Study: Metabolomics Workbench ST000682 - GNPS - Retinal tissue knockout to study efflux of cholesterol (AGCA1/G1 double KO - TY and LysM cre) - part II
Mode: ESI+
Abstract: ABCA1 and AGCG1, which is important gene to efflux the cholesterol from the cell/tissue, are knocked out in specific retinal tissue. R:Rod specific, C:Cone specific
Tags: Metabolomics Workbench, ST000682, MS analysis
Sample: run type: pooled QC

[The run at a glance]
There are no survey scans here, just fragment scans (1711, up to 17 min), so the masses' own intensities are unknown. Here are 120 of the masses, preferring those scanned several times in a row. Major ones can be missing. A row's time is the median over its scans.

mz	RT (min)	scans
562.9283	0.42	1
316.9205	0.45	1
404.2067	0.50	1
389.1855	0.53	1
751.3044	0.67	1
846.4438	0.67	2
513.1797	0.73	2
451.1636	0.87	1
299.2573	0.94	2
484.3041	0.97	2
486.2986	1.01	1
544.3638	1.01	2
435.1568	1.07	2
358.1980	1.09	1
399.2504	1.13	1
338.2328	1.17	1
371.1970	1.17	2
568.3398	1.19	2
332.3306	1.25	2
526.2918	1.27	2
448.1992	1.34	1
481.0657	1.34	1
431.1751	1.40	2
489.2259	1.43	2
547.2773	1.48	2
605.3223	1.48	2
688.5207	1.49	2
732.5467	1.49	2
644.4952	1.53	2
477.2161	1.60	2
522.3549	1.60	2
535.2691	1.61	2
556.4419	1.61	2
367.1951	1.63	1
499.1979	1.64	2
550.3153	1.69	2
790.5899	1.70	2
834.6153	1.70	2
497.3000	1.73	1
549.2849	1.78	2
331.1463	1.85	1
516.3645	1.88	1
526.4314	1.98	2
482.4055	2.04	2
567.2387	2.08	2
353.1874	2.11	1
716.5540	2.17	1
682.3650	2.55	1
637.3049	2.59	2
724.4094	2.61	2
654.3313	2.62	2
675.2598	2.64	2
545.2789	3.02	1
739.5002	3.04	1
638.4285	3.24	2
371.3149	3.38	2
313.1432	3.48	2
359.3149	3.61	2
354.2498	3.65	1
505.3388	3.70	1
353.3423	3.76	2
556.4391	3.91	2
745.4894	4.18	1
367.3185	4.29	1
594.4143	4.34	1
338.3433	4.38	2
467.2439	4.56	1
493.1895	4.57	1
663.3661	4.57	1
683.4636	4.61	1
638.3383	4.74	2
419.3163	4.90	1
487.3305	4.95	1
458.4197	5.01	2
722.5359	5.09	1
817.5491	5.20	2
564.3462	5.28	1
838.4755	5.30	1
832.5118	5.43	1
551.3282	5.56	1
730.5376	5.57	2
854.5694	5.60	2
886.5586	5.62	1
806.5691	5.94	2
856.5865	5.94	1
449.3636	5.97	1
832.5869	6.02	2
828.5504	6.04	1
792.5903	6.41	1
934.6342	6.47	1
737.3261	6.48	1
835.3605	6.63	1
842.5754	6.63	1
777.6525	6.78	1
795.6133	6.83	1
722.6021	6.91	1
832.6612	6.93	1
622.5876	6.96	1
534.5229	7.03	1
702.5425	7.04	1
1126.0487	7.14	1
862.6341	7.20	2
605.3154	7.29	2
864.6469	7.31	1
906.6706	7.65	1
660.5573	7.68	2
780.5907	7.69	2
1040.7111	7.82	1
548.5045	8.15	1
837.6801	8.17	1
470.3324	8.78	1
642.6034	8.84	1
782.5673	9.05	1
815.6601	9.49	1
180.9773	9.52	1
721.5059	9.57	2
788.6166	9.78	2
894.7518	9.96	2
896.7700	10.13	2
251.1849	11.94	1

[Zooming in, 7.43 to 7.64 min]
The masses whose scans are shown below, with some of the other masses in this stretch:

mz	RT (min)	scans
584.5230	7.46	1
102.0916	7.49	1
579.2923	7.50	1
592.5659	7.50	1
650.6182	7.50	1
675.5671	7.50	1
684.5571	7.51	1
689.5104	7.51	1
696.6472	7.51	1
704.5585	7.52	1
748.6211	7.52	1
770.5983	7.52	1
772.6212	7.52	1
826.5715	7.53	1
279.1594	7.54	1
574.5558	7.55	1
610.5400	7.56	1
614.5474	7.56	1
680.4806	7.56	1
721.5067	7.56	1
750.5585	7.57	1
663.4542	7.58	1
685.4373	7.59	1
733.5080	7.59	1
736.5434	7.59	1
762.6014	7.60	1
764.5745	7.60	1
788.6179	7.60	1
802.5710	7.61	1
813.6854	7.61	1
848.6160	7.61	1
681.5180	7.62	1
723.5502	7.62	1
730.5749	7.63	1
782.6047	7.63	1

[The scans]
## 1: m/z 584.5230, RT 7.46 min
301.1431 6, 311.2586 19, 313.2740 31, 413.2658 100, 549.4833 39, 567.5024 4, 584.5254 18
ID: [M+NH4]+ of DG 16:0_16:1, C35H66O5 (rule-based lipid annotation).
Annotated peaks:
m/z 584.5254 precursor
m/z 313.2740 C19H37O3+
m/z 311.2586 C19H35O3+

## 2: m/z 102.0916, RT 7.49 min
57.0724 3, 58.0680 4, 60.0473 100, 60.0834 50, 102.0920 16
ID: Best ion formula, uncertain: C5H12NO+.

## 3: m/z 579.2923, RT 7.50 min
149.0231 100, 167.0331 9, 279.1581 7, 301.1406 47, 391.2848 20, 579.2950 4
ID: Composition C32H44NaO8+; not identified further.
Annotated peaks:
m/z 579.2950 precursor
m/z 301.1406 C16H22NaO4+
m/z 167.0331 C8H7O4+
m/z 149.0231 C8H5O3+

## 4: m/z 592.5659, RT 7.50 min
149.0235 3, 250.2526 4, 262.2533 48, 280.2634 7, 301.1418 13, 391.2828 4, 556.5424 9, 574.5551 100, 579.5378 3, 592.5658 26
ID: Composition C38H74NO3+; not identified further.
Annotated peaks:
m/z 592.5658 precursor
m/z 574.5551 C38H72NO2+
m/z 556.5424 C38H70NO+
m/z 280.2634 C18H34NO+
m/z 262.2533 C18H32N+
m/z 250.2526 C17H32N+

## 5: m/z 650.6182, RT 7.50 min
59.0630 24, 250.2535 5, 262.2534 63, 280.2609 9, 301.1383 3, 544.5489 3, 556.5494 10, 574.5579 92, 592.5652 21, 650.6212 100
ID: Candidate ion formulas, none certain: C40H80N3O3+ 0.17.

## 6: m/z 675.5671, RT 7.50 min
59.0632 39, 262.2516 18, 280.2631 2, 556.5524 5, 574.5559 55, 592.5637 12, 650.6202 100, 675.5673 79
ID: Reads as inorganic or metal-containing ion.

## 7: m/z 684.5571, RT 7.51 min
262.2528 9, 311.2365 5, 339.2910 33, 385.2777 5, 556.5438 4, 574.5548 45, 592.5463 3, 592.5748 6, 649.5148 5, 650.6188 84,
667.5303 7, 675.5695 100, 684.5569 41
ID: Best ion formula, uncertain: C43H74NO5+. Some main peaks are unassigned, so the spectrum may be mixed.

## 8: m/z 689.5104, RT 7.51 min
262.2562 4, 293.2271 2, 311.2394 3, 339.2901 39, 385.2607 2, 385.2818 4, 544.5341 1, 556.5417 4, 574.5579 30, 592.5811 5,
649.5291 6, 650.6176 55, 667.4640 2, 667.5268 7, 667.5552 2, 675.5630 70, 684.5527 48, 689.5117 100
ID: Best ion formula, uncertain: C43H70NaO5+. Another ion of the same compound would help confirm this. Some main peaks are unassigned, so the spectrum may be mixed.

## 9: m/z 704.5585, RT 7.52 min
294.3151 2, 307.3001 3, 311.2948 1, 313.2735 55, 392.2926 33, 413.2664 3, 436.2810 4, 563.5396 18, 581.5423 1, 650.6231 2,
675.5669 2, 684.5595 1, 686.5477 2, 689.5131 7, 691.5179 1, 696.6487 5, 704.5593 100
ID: Composition C39H79NO7P+; not identified further. Class: Glycerophospholipids.
Annotated peaks:
m/z 704.5593 precursor
m/z 686.5477 C39H77NO6P+
m/z 563.5396 C37H71O3+
m/z 436.2810 C21H43NO6P+
m/z 413.2664 C19H42O7P+
m/z 392.2926 C20H43NO4P+
m/z 313.2735 C19H37O3+
m/z 307.3001 C21H39O+

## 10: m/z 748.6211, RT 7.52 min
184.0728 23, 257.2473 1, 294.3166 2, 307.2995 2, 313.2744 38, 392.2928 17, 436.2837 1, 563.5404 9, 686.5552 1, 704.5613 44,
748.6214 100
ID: Level 3: PC O-34:0 | C42H86NO7P | [M+H]+.
Annotated peaks:
m/z 748.6214 precursor
m/z 704.5613 C39H79NO7P+
m/z 563.5404 C37H71O3+
m/z 313.2744 C19H37O3+
m/z 307.2995 C21H39O+
m/z 294.3166 C20H40N+
m/z 184.0728 C5H15NO4P+

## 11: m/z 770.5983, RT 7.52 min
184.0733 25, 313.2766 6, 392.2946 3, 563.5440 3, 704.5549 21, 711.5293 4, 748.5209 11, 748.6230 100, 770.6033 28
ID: Appears at about the same time as scan 10, and the two masses fit one molecule, C42H86NO7P, as [M+H]+ there and [M+Na]+ here. The ion is then C42H86NNaO7P+.

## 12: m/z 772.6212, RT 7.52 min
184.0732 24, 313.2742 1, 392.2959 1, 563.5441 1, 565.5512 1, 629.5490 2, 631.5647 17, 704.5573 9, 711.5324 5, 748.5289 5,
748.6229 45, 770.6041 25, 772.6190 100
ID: [M+H]+ of PC O-36:2, C44H86NO7P (rule-based lipid annotation).
Annotated peaks:
m/z 772.6190 precursor
m/z 704.5573 C39H79NO7P+
m/z 631.5647 C41H75O4+
m/z 629.5490 C41H73O4+
m/z 184.0732 C5H15NO4P+

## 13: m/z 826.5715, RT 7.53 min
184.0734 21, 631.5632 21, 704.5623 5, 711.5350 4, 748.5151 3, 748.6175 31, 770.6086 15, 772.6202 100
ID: Best ion formula, uncertain: C44H86KNO8P+. Another ion of the same compound would help confirm this. Some main peaks are unassigned, so the spectrum may be mixed.

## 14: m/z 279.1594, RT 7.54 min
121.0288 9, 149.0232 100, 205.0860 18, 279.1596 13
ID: [M+H]+ of C16H22O4; a weak lead is Dibutyl phthalate, CCCCOC(=O)c1ccccc1C(=O)OCCCC or something close to it.
Annotated peaks:
m/z 279.1596 precursor
m/z 205.0860 C12H13O3+
m/z 149.0232 C8H5O3+
m/z 121.0288 C7H5O2+

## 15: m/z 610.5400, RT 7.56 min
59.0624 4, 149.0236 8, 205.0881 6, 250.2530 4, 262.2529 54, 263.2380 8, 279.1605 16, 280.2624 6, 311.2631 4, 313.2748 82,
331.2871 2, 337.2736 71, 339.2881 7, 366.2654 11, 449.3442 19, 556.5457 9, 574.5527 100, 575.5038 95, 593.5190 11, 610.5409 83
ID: Composition C37H72NO5+; not identified further.
Annotated peaks:
m/z 610.5409 precursor
m/z 593.5190 C37H69O5+
m/z 575.5038 C37H67O4+
m/z 339.2881 C21H39O3+
m/z 337.2736 C21H37O3+
m/z 313.2748 C19H37O3+
m/z 280.2624 C18H34NO+
m/z 279.1605 C16H23O4+
m/z 263.2380 C18H31O+
m/z 262.2529 C18H32N+
m/z 250.2530 C17H32N+
m/z 149.0236 C8H5O3+

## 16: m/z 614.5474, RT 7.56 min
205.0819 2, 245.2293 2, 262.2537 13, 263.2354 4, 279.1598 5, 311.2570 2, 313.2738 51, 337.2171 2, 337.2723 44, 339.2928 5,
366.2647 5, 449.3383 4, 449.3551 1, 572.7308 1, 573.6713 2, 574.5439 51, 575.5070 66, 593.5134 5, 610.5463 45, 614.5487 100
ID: Best ion formula, uncertain: C38H73NNaO3+. A better scan would help confirm this.

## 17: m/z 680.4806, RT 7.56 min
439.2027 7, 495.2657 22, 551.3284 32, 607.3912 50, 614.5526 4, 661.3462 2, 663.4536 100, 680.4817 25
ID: [M+NH4]+ of C42H63O4P; best candidate, uncertain: Tris(2,4-di-tert-butylphenyl)phosphate, CC(C)(C)c1ccc(OP(=O)(Oc2ccc(C(C)(C)C)cc2C(C)(C)C)Oc2ccc(C(C)(C)C)cc2C(C)(C)C)c(C(C)(C)C)c1.
Candidates for C42H63O4P [M+NH4]+, with the chance of each:
Tris(2,4-di-tert-butylphenyl)phosphate, CC(C)(C)c1ccc(OP(=O)(Oc2ccc(C(C)(C)C)cc2C(C)(C)C)Oc2ccc(C(C)(C)C)cc2C(C)(C)C)c(C(C)(C)C)c1 (0.53)
tris(3,5-ditert-butylphenyl) phosphate, CC(C)(C)c1cc(OP(=O)(Oc2cc(C(C)(C)C)cc(C(C)(C)C)c2)Oc2cc(C(C)(C)C)cc(C(C)(C)C)c2)cc(C(C)(C)C)c1 (0.04)
not listed (0.43)
Annotated peaks:
m/z 680.4817 precursor
m/z 663.4536 C42H64O4P+
m/z 607.3912 C38H56O4P+
m/z 551.3284 C34H48O4P+
m/z 495.2657 C30H40O4P+
m/z 439.2027 C26H32O4P+

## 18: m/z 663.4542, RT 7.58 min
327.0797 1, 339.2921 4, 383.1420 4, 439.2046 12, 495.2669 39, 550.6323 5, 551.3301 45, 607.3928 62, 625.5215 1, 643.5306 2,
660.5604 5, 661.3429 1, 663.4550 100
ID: Comes out with scan 17, and the two masses fit one molecule, C42H63O4P, as [M+NH4]+ there and [M+H]+ here. Tentative: Tris(2,4-di-tert-butylphenyl)phosphate (C42H63O4P, [M+H]+), c1(C(C)(C)C)ccc(OP(=O)(Oc2ccc(C(C)(C)C)cc2C(C)(C)C)Oc2ccc(C(C)(C)C)cc2C(C)(C)C)c(C(C)(C)C)c1, or a close isomer.
Annotated peaks:
m/z 663.4550 precursor
m/z 607.3928 C38H56O4P+
m/z 551.3301 C34H48O4P+
m/z 495.2669 C30H40O4P+
m/z 439.2046 C26H32O4P+
m/z 383.1420 C22H24O4P+

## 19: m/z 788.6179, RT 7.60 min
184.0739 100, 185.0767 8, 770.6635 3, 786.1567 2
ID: [M+H]+ of PC 36:1, C44H86NO8P (rule-based lipid annotation).
Annotated peaks:
m/z 184.0739 C5H15NO4P+

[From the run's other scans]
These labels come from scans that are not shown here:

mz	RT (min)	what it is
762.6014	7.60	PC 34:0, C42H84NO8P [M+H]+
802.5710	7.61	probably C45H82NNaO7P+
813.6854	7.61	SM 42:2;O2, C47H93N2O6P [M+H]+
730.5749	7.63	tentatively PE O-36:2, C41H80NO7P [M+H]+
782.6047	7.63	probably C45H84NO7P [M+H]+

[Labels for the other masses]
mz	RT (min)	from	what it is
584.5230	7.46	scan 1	DG 16:0_16:1, C35H66O5 [M+NH4]+
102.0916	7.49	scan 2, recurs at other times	tentatively C5H12NO+ (perhaps background, or a peak's tail)
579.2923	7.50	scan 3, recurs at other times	C32H44NaO8+ (perhaps background, or a peak's tail)
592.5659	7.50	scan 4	C38H74NO3+
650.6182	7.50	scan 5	unlabelled
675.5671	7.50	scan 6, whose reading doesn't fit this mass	unlabelled
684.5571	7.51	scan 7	tentatively C43H74NO5+ (the spectrum may be mixed)
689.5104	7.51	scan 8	tentatively C43H70NaO5+ (the spectrum may be mixed)
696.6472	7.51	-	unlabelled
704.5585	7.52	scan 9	C39H79NO7P+
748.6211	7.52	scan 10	PC O-34:0, C42H86NO7P [M+H]+
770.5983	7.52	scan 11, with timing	probably [M+Na]+ of the molecule that gives 748.6211 (PC O-34:0)
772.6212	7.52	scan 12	PC O-36:2, C44H86NO7P [M+H]+
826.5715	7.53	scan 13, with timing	probably [M+K]+ of the molecule that gives 788.6179 (PC 36:1)
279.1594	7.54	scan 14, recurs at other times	tentatively Dibutyl phthalate or an isomer, C16H22O4 [M+H]+, usually a lab contaminant (perhaps background, or a peak's tail)
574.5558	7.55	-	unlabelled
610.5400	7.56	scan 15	C37H72NO5+
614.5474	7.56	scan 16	tentatively C38H73NNaO3+
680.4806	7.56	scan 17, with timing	probably [M+NH4]+ of the molecule that gives 663.4542 (tentatively Tris(2,4-di-tert-butylphenyl)phosphate or an isomer), usually a lab contaminant
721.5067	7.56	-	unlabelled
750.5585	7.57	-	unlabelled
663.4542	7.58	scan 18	tentatively Tris(2,4-di-tert-butylphenyl)phosphate or an isomer, C42H63O4P [M+H]+, usually a lab contaminant
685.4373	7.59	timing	probably [M+Na]+ of the molecule that gives 663.4542 (tentatively Tris(2,4-di-tert-butylphenyl)phosphate or an isomer), usually a lab contaminant
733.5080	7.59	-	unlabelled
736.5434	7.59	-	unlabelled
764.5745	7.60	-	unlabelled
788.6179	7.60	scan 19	PC 36:1, C44H86NO8P [M+H]+
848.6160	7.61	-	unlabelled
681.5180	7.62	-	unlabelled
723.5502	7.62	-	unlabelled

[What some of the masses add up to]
- At 7.52 min, 2 masses probably come from one molecule, PC O-34:0 (C42H86NO7P): 748.6211 [M+H]+ and 770.5983 [M+Na]+.
- At 7.58 min, 3 masses probably come from one molecule, tentatively Tris(2,4-di-tert-butylphenyl)phosphate or an isomer (C42H63O4P), usually a lab contaminant: 663.4542 [M+H]+, 685.4373 [M+Na]+ and 680.4806 [M+NH4]+.
- At 7.60 min, 2 masses probably come from one molecule, PC 36:1 (C44H86NO8P): 788.6179 [M+H]+ and 826.5715 [M+K]+.